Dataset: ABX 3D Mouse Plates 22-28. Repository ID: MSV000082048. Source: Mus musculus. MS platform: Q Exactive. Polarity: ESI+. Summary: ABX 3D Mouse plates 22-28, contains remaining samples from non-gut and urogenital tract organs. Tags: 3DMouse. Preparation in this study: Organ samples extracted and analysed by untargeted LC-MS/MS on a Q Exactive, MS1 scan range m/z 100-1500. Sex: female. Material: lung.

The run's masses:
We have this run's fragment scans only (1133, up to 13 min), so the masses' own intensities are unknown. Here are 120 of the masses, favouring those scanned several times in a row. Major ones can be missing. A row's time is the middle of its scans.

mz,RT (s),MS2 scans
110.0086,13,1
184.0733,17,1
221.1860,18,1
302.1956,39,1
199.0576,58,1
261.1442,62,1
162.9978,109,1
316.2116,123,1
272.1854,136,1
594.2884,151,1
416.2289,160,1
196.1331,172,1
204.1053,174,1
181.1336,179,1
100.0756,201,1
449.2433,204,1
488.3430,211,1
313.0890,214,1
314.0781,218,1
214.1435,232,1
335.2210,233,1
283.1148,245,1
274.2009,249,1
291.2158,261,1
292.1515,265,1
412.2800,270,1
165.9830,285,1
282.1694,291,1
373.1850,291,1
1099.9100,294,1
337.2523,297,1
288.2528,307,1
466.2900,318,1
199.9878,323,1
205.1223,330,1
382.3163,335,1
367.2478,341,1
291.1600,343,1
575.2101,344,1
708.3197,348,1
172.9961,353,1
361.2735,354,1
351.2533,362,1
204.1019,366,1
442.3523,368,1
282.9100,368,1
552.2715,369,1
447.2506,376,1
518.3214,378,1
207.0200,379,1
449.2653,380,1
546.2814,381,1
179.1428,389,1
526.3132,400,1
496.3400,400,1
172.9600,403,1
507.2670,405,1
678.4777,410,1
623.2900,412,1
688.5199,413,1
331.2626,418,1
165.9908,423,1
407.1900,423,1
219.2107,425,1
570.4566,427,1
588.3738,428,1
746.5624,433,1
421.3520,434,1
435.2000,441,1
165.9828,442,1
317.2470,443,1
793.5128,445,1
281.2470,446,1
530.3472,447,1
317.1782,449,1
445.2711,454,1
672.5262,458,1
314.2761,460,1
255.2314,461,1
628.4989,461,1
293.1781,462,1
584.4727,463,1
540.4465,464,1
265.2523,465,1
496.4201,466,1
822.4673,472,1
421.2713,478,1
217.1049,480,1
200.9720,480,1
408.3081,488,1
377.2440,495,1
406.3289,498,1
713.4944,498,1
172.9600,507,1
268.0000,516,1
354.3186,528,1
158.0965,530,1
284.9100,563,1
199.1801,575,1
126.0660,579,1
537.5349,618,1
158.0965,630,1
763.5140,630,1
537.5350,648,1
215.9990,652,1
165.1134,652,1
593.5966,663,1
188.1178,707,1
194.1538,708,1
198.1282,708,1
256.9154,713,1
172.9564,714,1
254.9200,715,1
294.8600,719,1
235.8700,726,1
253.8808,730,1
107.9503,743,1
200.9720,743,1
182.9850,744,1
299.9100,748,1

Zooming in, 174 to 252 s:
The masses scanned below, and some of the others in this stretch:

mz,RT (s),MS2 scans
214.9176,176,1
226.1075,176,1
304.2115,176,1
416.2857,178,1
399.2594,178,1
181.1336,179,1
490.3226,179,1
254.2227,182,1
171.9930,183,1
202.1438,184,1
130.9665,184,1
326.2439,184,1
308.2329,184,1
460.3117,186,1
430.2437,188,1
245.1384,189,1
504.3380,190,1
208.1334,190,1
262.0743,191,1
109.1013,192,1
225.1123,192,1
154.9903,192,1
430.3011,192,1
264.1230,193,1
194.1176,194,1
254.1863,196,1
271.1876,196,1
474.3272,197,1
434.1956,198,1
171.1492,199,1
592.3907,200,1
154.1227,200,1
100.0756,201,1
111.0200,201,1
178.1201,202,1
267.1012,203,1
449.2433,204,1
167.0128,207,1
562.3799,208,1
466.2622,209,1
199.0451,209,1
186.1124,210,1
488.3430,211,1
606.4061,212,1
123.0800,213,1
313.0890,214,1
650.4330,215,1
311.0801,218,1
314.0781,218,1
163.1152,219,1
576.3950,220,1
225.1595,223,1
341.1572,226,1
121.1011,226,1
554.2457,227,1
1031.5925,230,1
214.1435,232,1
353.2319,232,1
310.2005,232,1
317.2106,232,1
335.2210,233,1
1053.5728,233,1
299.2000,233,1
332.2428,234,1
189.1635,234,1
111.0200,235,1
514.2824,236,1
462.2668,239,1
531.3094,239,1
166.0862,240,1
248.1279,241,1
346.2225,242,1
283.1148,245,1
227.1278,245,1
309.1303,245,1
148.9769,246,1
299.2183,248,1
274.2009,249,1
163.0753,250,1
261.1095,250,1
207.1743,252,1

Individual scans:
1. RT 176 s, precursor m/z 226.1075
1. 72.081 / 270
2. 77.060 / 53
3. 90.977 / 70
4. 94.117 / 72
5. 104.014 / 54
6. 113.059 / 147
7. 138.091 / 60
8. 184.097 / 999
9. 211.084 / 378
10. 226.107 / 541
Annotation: Likely formula C11H15NO4 ([M+H]+, ion C11H16NO4+).
Candidates for C11H15NO4 [M+H]+, with the chance of each:
0.18 N-(3,4,5-trimethoxyphenyl)acetamide, COc1cc(NC(C)=O)cc(OC)c1OC
0.16 1-(2-amino-3,4,5-trimethoxyphenyl)ethanone, COc1cc(C(C)=O)c(N)c(OC)c1OC
0.66 none of these
Fragment ions:
m/z 226.107 precursor
m/z 211.084 C10H13NO4+•
m/z 184.097 C9H14NO3+ loss of C2H2O
m/z 138.091 C8H12NO+ loss of C3H4O3
m/z 113.059 C6H9O2+
m/z 77.060 C3H9O2+
m/z 72.081 C4H10N+

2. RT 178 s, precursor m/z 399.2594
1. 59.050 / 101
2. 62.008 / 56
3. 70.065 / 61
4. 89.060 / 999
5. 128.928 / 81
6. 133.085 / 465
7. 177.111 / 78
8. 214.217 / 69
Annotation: Best ion formula, uncertain: C18H39O9+. Another ion of the same compound would help confirm this.
Fragment ions:
m/z 177.111 C8H17O4+
m/z 133.085 C6H13O3+
m/z 89.060 C4H9O2+
m/z 59.050 C3H7O+

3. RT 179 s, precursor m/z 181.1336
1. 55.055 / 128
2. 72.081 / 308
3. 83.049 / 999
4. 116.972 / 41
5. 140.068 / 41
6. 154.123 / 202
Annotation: Likely formula C10H16N2O ([M+H]+, ion C10H17N2O+).
Fragment ions:
m/z 154.123 C9H16NO+ loss of HCN
m/z 83.049 C5H7O+ loss of C5H10N2
m/z 72.081 C4H10N+
m/z 55.055 C4H7+

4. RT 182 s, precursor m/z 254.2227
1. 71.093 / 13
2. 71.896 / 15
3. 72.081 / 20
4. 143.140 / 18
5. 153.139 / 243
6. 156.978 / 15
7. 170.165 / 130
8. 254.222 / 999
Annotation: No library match. Formula candidates: C14H28N3O+, score 0.52. If C14H28N3O+: fragment formulas: 170.165 C9H20N3+, 153.139 C9H17N2+, 72.081 C4H10N+.

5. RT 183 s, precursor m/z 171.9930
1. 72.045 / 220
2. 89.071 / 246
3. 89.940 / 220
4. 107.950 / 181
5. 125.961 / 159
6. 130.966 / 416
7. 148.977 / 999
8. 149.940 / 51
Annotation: Reads as inorganic or metal-containing ion.

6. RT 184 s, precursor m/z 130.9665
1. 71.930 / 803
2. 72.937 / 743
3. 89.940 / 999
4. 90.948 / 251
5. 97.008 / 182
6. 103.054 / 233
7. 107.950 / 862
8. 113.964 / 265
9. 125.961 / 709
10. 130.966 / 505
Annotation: Reads as inorganic or metal-containing ion.

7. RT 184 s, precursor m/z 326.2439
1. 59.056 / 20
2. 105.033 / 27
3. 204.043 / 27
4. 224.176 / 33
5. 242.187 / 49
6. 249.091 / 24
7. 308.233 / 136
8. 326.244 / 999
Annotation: Likely formula C17H31N3O3 ([M+H]+, ion C17H32N3O3+).
Fragment ions:
m/z 326.244 precursor
m/z 308.233 C17H30N3O2+ loss of H2O
m/z 224.176 C12H22N3O+
m/z 105.033 C7H5O+

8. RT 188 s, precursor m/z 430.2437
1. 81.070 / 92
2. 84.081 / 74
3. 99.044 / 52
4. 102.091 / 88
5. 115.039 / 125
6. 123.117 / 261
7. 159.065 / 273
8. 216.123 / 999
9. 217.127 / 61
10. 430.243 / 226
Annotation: Likely COC(=O)CCC(=O)OCCN1C(C)(C)CC(OC(=O)CCC(=O)OC)CC1(C)C (C21H35NO8, [M+H]+).
Candidates for C21H35NO8 [M+H]+, with the chance of each:
0.78 COC(=O)CCC(=O)OCCN1C(C)(C)CC(OC(=O)CCC(=O)OC)CC1(C)C
0.22 none of these
Fragment ions:
m/z 430.243 precursor
m/z 216.123 C10H18NO4+
m/z 159.065 C7H11O4+
m/z 123.117 C9H15+
m/z 115.039 C5H7O3+
m/z 102.091 C5H12NO+
m/z 99.044 C5H7O2+
m/z 84.081 C5H10N+ tetrahydropyridinium (piperidine type)
m/z 81.070 C6H9+

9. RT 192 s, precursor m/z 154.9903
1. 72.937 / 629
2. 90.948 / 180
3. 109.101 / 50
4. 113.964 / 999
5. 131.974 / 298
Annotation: Reads as inorganic or metal-containing ion.

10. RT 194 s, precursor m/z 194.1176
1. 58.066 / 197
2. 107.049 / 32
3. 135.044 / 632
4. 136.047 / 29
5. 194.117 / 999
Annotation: Tentatively (4-carboxyphenyl)methyl-trimethylazanium, C[N+](C)(C)Cc1ccc(C(=O)O)cc1 (C11H16NO2, [M]+).
Candidates for C11H16NO2 [M]+, with the chance of each:
0.58 (4-carboxyphenyl)methyl-trimethylazanium, C[N+](C)(C)Cc1ccc(C(=O)O)cc1
0.06 (3-carboxyphenyl)methyl-trimethylazanium, C[N+](C)(C)Cc1cccc(C(=O)O)c1
0.36 none of these
Fragment ions:
m/z 194.117 precursor
m/z 135.044 C8H7O2+ loss of C3H9N
m/z 107.049 C7H7O+ loss of C4H9NO
m/z 58.066 C3H8N+

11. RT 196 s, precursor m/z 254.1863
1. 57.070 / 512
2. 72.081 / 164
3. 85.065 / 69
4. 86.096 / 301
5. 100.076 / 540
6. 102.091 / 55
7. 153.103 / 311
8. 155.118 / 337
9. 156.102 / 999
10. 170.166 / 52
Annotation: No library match. Formula candidates: C13H24N3O2+, score 0.79. Top candidate: [M+H]+ of C13H23N3O2. If C13H24N3O2+: fragment formulas: 170.166 C9H20N3+, 156.102 C8H14NO2+, 155.118 C8H15N2O+, 153.103 C8H13N2O+, 102.091 C5H12NO+, 100.076 C5H10NO+, 86.096 C5H12N+, 85.065 C5H9O+, 72.081 C4H10N+, 57.070 C4H9+.

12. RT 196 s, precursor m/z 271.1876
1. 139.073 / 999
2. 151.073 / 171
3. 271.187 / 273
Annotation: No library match. No confident formula.

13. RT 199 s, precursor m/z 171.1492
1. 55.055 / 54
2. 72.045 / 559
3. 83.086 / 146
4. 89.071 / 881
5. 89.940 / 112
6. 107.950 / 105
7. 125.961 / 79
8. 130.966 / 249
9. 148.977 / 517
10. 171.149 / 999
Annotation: Tentatively 3-Cyclohexyl-1,1-dimethylurea, CN(C)C(=O)NC1CCCCC1 (C9H18N2O, [M+H]+).
Candidates for C9H18N2O [M+H]+, with the chance of each:
0.60 3-Cyclohexyl-1,1-dimethylurea, CN(C)C(=O)NC1CCCCC1
0.40 none of these
Fragment ions:
m/z 171.149 precursor
m/z 89.071 C3H9N2O+ loss of C6H10
m/z 83.086 C6H11+ loss of C3H8N2O
m/z 72.045 C3H6NO+ loss of C6H13N
m/z 55.055 C4H7+

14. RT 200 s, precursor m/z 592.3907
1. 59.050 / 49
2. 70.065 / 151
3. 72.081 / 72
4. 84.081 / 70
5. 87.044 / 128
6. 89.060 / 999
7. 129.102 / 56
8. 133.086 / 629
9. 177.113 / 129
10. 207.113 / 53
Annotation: Likely formula C26H54O13 ([M+NH4]+, ion C26H58NO13+). Likely class: Organooxygen compounds.
Candidates for C26H54O13 [M+NH4]+, with the chance of each:
0.16 CCOCCOCCOCCOCCOCCOCCOCCOCCOCCOCCOCCOCCO
0.09 OCCOCCOCCOCCOCCOCCCCOCCOCCOCCOCCOCCOCCO
0.75 none of these
Fragment ions:
m/z 177.113 C8H17O4+
m/z 133.086 C6H13O3+
m/z 89.060 C4H9O2+
m/z 87.044 C4H7O2+
m/z 59.050 C3H7O+

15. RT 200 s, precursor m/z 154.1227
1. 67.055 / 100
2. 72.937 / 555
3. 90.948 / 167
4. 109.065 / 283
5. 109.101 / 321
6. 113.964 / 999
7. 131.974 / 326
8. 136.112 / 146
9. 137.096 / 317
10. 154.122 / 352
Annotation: The ion is C9H16NO+. Much of the strong signal is not assigned to this ion.

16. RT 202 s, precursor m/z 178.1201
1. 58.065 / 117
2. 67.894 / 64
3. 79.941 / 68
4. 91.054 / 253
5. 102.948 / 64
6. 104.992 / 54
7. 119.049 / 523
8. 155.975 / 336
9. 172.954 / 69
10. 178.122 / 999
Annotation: Likely formula C11H15NO ([M+H]+, ion C11H16NO+).
Fragment ions:
m/z 178.122 precursor
m/z 119.049 C8H7O+ loss of C3H9N
m/z 91.054 C7H7+ loss of C4H9NO
m/z 58.065 C3H8N+

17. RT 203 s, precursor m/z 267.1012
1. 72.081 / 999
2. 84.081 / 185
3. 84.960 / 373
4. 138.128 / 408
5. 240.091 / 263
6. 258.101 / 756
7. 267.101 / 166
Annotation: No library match. No confident formula. Losses from the precursor: HCN to 240.091. Small ions: 138.128 C9H16N+, 84.081 C5H10N+, 72.081 C4H10N+.

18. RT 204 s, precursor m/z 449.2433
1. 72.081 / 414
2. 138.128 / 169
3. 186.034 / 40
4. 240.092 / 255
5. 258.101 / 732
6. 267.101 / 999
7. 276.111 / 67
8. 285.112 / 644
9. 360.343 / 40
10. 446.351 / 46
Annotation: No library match. No confident formula. Small ions: 138.128 C9H16N+, 72.081 C4H10N+.

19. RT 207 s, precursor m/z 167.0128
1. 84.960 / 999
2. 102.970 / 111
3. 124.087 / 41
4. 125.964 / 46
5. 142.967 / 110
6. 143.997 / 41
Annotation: Reads as inorganic or metal-containing ion.

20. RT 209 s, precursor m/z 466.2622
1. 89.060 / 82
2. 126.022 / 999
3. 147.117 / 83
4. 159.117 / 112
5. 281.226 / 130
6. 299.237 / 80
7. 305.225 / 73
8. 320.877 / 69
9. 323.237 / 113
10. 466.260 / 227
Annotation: The ion is C25H40NO5S+. Likely class: Steroids and steroid derivatives. This scan alone may not settle the call.
Fragment ions:
m/z 466.260 precursor
m/z 323.237 C23H31O+
m/z 305.225 C23H29+
m/z 299.237 C21H31O+
m/z 281.226 C21H29+
m/z 159.117 C12H15+
m/z 147.117 C11H15+
m/z 126.022 C2H8NO3S+

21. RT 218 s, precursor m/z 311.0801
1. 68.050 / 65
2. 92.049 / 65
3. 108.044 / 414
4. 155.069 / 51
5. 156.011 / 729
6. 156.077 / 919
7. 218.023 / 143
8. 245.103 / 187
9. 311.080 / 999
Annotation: [M+H]+ of Sulfadimethoxine (C12H14N4O4S); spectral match. n1c(NS(=O)(=O)c2ccc(N)cc2)cc(OC)nc1OC The spectrum does not separate it from Sulfadoxine (COc1ncnc(NS(=O)(=O)c2ccc(N)cc2)c1OC). Compound class: Benzenoids / Benzene and substituted derivatives.
Fragment ions:
m/z 311.080 precursor
m/z 245.103 C12H13N4O2+ loss of H2O2S
m/z 218.023 C6H8N3O4S+ loss of C6H7N
m/z 156.077 C6H10N3O2+
m/z 156.011 C6H6NO2S+
m/z 108.044 C6H6NO+
m/z 92.049 C6H6N+

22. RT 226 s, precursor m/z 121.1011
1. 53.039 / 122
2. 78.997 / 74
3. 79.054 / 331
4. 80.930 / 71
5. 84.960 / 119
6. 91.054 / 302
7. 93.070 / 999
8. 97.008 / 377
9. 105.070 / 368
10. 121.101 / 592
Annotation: The ion is C9H13+.
Fragment ions:
m/z 121.101 precursor
m/z 105.070 C8H9+ loss of CH4
m/z 93.070 C7H9+ loss of C2H4
m/z 91.054 C7H7+ loss of C2H6
m/z 79.054 C6H7+ loss of C3H6
m/z 53.039 C4H5+ loss of C5H8

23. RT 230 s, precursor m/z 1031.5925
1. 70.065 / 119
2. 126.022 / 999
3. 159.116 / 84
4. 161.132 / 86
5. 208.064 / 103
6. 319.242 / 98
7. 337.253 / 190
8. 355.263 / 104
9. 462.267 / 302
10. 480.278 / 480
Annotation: The ion is C52H91N2O14S2+. Likely class: Steroids and steroid derivatives.
Fragment ions:
m/z 480.278 C26H42NO5S+
m/z 462.267 C26H40NO4S+
m/z 355.263 C24H35O2+
m/z 208.064 C7H14NO4S+
m/z 161.132 C12H17+
m/z 159.116 C12H15+
m/z 126.022 C2H8NO3S+
m/z 70.065 C4H8N+

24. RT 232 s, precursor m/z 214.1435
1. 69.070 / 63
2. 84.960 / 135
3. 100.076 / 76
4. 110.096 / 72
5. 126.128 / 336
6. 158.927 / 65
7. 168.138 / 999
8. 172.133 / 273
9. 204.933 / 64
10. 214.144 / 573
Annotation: Likely formula C11H19NO3 ([M+H]+, ion C11H20NO3+). Likely class: Carboxylic acids and derivatives.
Candidates for C11H19NO3 [M+H]+, with the chance of each:
0.18 4-methyl-2-[[(Z)-4-oxopent-2-en-2-yl]amino]pentanoic acid, CC(=O)C=C(C)NC(CC(C)C)C(=O)O
0.03 CCC(C)C(NC(C)=CC(C)=O)C(=O)O (in silico)
0.79 none of these
Fragment ions:
m/z 214.144 precursor
m/z 172.133 C9H18NO2+ loss of C2H2O
m/z 168.138 C10H18NO+ loss of CH2O2
m/z 126.128 C8H16N+ loss of C3H4O3
m/z 110.096 C7H12N+
m/z 100.076 C5H10NO+
m/z 69.070 C5H9+

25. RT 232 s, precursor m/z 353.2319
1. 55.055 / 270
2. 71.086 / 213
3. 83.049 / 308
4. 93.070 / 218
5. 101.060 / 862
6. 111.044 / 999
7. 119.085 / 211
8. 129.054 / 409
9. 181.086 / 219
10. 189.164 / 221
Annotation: The ion is C20H33O5+.
Fragment ions:
m/z 189.164 C14H21+
m/z 181.086 C10H13O3+
m/z 129.054 C6H9O3+
m/z 119.085 C9H11+
m/z 111.044 C6H7O2+
m/z 101.060 C5H9O2+
m/z 93.070 C7H9+
m/z 83.049 C5H7O+
m/z 71.086 C5H11+
m/z 55.055 C4H7+

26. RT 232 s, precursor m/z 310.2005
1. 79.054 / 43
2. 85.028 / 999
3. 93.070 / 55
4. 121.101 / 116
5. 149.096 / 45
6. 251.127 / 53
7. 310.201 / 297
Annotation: Lipid: CAR 10:3 (C17H27NO4, [M+H]+).
Fragment ions:
m/z 310.201 precursor
m/z 251.127 C14H19O4+ loss of C3H9N
m/z 149.096 C10H13O+
m/z 121.101 C9H13+
m/z 93.070 C7H9+
m/z 85.028 C4H5O2+
m/z 79.054 C6H7+

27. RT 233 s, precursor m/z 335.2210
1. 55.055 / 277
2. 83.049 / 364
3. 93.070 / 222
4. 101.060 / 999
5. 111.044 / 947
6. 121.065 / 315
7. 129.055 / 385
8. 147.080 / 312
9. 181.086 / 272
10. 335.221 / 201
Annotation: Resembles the [M+H]+ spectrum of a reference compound (CCC=CCC(O)C=CC1C(O)CC2OC(=CCCCC(=O)O)CC21, m/z 351.2166); the precursor differs by -O. So [M+H]+ of C20H30O4. The link is tentative.
Fragment ions:
m/z 335.221 precursor
m/z 181.086 C10H13O3+
m/z 147.080 C10H11O+
m/z 129.055 C6H9O3+
m/z 121.065 C8H9O+
m/z 111.044 C6H7O2+
m/z 101.060 C5H9O2+
m/z 93.070 C7H9+
m/z 83.049 C5H7O+
m/z 55.055 C4H7+

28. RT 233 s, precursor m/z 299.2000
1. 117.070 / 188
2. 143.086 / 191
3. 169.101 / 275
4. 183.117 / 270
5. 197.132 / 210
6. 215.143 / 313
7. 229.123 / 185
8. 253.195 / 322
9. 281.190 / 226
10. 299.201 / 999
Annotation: Comes out with scan 27, and together they fit one molecule, C20H30O4, as [M+H]+ there and [M+H-2H2O]+ here. That would make the ion C20H27O2+.
Fragment ions:
m/z 299.201 precursor
m/z 281.190 C20H25O+ loss of H2O
m/z 253.195 C19H25+ loss of CH2O2
m/z 229.123 C15H17O2+ loss of C5H10
m/z 215.143 C15H19O+ loss of C5H8O
m/z 197.132 C15H17+
m/z 183.117 C14H15+
m/z 169.101 C13H13+
m/z 143.086 C11H11+
m/z 117.070 C9H9+

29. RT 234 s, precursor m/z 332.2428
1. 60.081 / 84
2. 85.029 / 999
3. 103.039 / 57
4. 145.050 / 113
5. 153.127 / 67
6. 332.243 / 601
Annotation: CAR 10:0;O, C17H33NO5, [M+H]+; acylcarnitine by its class-specific fragments.
Fragment ions:
m/z 332.243 precursor
m/z 153.127 C10H17O+
m/z 145.050 C6H9O4+
m/z 103.039 C4H7O3+
m/z 85.029 C4H5O2+
m/z 60.081 C3H10N+

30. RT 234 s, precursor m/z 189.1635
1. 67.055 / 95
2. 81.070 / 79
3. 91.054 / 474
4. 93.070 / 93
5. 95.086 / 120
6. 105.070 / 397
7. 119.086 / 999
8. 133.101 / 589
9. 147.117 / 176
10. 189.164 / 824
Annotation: The ion is C14H21+.
Fragment ions:
m/z 189.164 precursor
m/z 147.117 C11H15+ loss of C3H6
m/z 133.101 C10H13+ loss of C4H8
m/z 119.086 C9H11+ loss of C5H10
m/z 105.070 C8H9+ loss of C6H12
m/z 95.086 C7H11+ loss of C7H10
m/z 93.070 C7H9+ loss of C7H12
m/z 91.054 C7H7+ loss of C7H14
m/z 81.070 C6H9+
m/z 67.055 C5H7+

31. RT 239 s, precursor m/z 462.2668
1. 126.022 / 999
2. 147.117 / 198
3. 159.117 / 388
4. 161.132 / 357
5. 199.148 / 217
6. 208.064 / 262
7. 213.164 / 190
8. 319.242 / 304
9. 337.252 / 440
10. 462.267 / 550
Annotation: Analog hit: taurohyocholic acid | CC(CCC(=O)NCCS(=O)(=O)O)C1CCC2C3C(O)C(O)C4CC(O)CCC4(C)C3CCC12C | [M+H-2H2O]+ | delta -18.0106 | -H2O. That gives C26H40NO4S+. The scaffold is a hypothesis.
Fragment ions:
m/z 462.267 precursor
m/z 337.252 C24H33O+
m/z 319.242 C24H31+
m/z 213.164 C16H21+
m/z 208.064 C7H14NO4S+
m/z 199.148 C15H19+
m/z 161.132 C12H17+
m/z 159.117 C12H15+
m/z 147.117 C11H15+
m/z 126.022 C2H8NO3S+

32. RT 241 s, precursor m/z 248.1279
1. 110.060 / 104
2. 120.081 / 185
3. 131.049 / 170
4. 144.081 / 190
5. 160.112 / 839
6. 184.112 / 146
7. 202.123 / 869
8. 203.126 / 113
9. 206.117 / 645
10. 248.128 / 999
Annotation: Likely formula C14H17NO3 ([M+H]+, ion C14H18NO3+). Likely class: Carboxylic acids and derivatives.
Candidates for C14H17NO3 [M+H]+, with the chance of each:
0.44 2-(4-oxopent-2-en-2-ylamino)-3-phenylpropanoic acid, CC(=O)C=C(C)NC(Cc1ccccc1)C(=O)O
0.56 none of these
Fragment ions:
m/z 248.128 precursor
m/z 206.117 C12H16NO2+ loss of C2H2O
m/z 202.123 C13H16NO+ loss of CH2O2
m/z 184.112 C13H14N+ loss of CH2O2 + H2O
m/z 160.112 C11H14N+ loss of C3H4O3
m/z 144.081 C10H10N+
m/z 131.049 C9H7O+
m/z 120.081 C8H10N+
m/z 110.060 C6H8NO+

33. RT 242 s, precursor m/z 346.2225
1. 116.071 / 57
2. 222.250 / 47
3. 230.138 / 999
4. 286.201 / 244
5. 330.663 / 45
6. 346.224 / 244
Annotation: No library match. Formula candidates: C17H32NO6+, score 0.66. If C17H32NO6+: peaks explained: 286.201 C15H28NO4+, 230.138 C11H20NO4+, 116.071 C5H10NO2+. Losses from the precursor: C2H4O2 to 286.201.

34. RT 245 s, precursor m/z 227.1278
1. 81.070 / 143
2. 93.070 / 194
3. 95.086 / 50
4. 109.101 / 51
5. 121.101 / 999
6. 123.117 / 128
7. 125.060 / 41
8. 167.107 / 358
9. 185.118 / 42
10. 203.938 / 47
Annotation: Likely formula C12H18O4 ([M+H]+, ion C12H19O4+).
Candidates for C12H18O4 [M+H]+, with the chance of each:
0.08 CC(=O)OC1CC2C(=O)OC(C)C2CC1C
0.06 CC(=O)OCC12CCC(C)(C(=O)O1)C2(C)C
0.86 none of these
Fragment ions:
m/z 185.118 C10H17O3+ loss of C2H2O
m/z 167.107 C10H15O2+ loss of C2H4O2
m/z 125.060 C7H9O2+
m/z 123.117 C9H15+
m/z 121.101 C9H13+
m/z 109.101 C8H13+
m/z 95.086 C7H11+
m/z 93.070 C7H9+
m/z 81.070 C6H9+

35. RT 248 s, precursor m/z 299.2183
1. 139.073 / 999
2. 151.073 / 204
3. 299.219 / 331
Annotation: Likely formula C13H26N6O2 ([M+H]+, ion C13H27N6O2+). Likely class: Triazines.
Candidates for C13H26N6O2 [M+H]+, with the chance of each:
0.42 2-N,4-N-bis(butoxymethyl)-1,3,5-triazine-2,4,6-triamine, CCCCOCNc1nc(N)nc(NCOCCCC)n1
0.22 2-N,2-N-bis(butoxymethyl)-1,3,5-triazine-2,4,6-triamine, CCCCOCN(COCCCC)c1nc(N)nc(N)n1
0.36 none of these

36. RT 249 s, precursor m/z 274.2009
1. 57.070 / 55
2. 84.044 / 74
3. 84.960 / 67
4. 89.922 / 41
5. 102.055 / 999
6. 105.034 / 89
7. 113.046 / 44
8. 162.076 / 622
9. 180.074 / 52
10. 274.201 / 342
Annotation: Likely formula C14H27NO4 ([M+H]+, ion C14H28NO4+).
Candidates for C14H27NO4 [M+H]+, with the chance of each:
0.07 CCCCCC(CC)NC(CCCC(=O)O)C(=O)O
0.07 3-[2-carboxyethyl(octan-3-yl)amino]propanoic acid, CCCCCC(CC)N(CCC(=O)O)CCC(=O)O
0.86 none of these
Fragment ions:
m/z 274.201 precursor
m/z 162.076 C6H12NO4+
m/z 105.034 C7H5O+
m/z 102.055 C4H8NO2+
m/z 84.044 C4H6NO+
m/z 57.070 C4H9+

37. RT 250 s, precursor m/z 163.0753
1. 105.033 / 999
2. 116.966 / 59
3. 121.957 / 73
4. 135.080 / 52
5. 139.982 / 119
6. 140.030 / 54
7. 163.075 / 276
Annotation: The ion is C10H11O2+.
Candidates, with the chance of each:
0.05 3-hydroxypropyl benzoate, O=C(OCCCO)c1ccccc1 as [M+H-H2O]+
0.05 Benzoylacetone, CC(=O)CC(=O)c1ccccc1 as [M+H]+
0.04 Allyl benzoate, C=CCOC(=O)c1ccccc1 as [M+H]+
0.86 none of these
Fragment ions:
m/z 163.075 precursor
m/z 135.080 C9H11O+ loss of CO
m/z 105.033 C7H5O+ loss of C3H6O

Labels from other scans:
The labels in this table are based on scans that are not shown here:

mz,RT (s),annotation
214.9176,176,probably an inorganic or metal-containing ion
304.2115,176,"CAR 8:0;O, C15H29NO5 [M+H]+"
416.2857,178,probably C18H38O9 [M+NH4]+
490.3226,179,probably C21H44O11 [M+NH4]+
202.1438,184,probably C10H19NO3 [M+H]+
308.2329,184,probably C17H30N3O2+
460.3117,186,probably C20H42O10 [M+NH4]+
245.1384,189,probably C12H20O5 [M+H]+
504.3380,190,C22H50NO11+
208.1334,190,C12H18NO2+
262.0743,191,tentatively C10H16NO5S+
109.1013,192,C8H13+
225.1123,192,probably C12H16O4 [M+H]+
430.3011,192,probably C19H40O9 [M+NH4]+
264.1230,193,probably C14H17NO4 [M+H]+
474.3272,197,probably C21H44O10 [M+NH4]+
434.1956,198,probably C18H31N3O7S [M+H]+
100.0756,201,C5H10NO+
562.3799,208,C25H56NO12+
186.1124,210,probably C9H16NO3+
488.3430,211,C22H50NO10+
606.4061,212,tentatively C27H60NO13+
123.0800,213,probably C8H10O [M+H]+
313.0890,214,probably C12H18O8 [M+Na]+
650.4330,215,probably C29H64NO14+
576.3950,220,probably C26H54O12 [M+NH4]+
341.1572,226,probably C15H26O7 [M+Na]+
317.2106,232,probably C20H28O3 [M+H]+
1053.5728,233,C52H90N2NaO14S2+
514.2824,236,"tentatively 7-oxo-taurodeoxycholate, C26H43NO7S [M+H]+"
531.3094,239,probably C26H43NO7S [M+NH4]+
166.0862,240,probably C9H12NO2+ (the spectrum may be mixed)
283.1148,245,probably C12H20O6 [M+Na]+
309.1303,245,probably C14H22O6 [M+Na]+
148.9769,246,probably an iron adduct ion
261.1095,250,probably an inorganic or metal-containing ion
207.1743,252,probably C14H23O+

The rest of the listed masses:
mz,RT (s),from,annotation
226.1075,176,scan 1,probably C11H15NO4 [M+H]+
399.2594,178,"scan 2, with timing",probably [M+H]+ of the molecule that gives 416.2857 (C18H38O9)
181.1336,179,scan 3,probably C10H16N2O [M+H]+
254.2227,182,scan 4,unlabelled
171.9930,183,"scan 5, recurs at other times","probably an inorganic or metal-containing ion (perhaps background, or a peak's tail)"
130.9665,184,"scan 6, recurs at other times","probably an inorganic or metal-containing ion (perhaps background, or a peak's tail)"
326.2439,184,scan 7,probably C17H31N3O3 [M+H]+
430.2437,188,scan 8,"likely COC(=O)CCC(=O)OCCN1C(C)(C)CC(OC(=O)CCC(=O)OC)CC1(C)C, C21H35NO8 [M+H]+, usually a lab contaminant"
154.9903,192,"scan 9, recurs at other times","probably an inorganic or metal-containing ion (perhaps background, or a peak's tail)"
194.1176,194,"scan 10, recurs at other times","tentatively (4-carboxyphenyl)methyl-trimethylazanium, C11H16NO2 [M]+, usually a lab contaminant (perhaps background, or a peak's tail)"
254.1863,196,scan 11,unlabelled
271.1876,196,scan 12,unlabelled
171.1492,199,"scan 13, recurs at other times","tentatively 3-Cyclohexyl-1,1-dimethylurea, C9H18N2O [M+H]+ (perhaps background, or a peak's tail)"
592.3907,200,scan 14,probably C26H54O13 [M+NH4]+
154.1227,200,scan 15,probably C9H16NO+ (the spectrum may be mixed)
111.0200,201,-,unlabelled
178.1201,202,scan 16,probably C11H15NO [M+H]+
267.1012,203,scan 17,unlabelled
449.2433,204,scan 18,unlabelled
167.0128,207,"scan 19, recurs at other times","probably an inorganic or metal-containing ion (perhaps background, or a peak's tail)"
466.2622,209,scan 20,probably C25H40NO5S+
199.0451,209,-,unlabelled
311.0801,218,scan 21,"putatively Sulfadimethoxine or an isomer, C12H14N4O4S [M+H]+, often an added standard"
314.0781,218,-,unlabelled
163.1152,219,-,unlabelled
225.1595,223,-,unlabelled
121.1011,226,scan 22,C9H13+
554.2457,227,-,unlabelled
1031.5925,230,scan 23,C52H91N2O14S2+
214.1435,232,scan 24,probably C11H19NO3 [M+H]+
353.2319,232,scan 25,C20H33O5+
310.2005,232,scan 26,"CAR 10:3, C17H27NO4 [M+H]+"
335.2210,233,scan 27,probably C20H30O4 [M+H]+
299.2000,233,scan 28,C20H27O2+
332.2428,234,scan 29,"CAR 10:0;O, C17H33NO5 [M+H]+"
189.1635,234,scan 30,C14H21+
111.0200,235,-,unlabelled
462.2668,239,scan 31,C26H40NO4S+
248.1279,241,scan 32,probably C14H17NO3 [M+H]+
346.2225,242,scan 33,unlabelled
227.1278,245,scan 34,probably C12H18O4 [M+H]+
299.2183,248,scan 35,probably C13H26N6O2 [M+H]+
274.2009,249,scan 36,probably C14H27NO4 [M+H]+
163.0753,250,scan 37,C10H11O2+

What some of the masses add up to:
- At 178 s, 2 masses probably come from one molecule, C18H38O9: 416.2857 [M+NH4]+ and 399.2594 [M+H]+.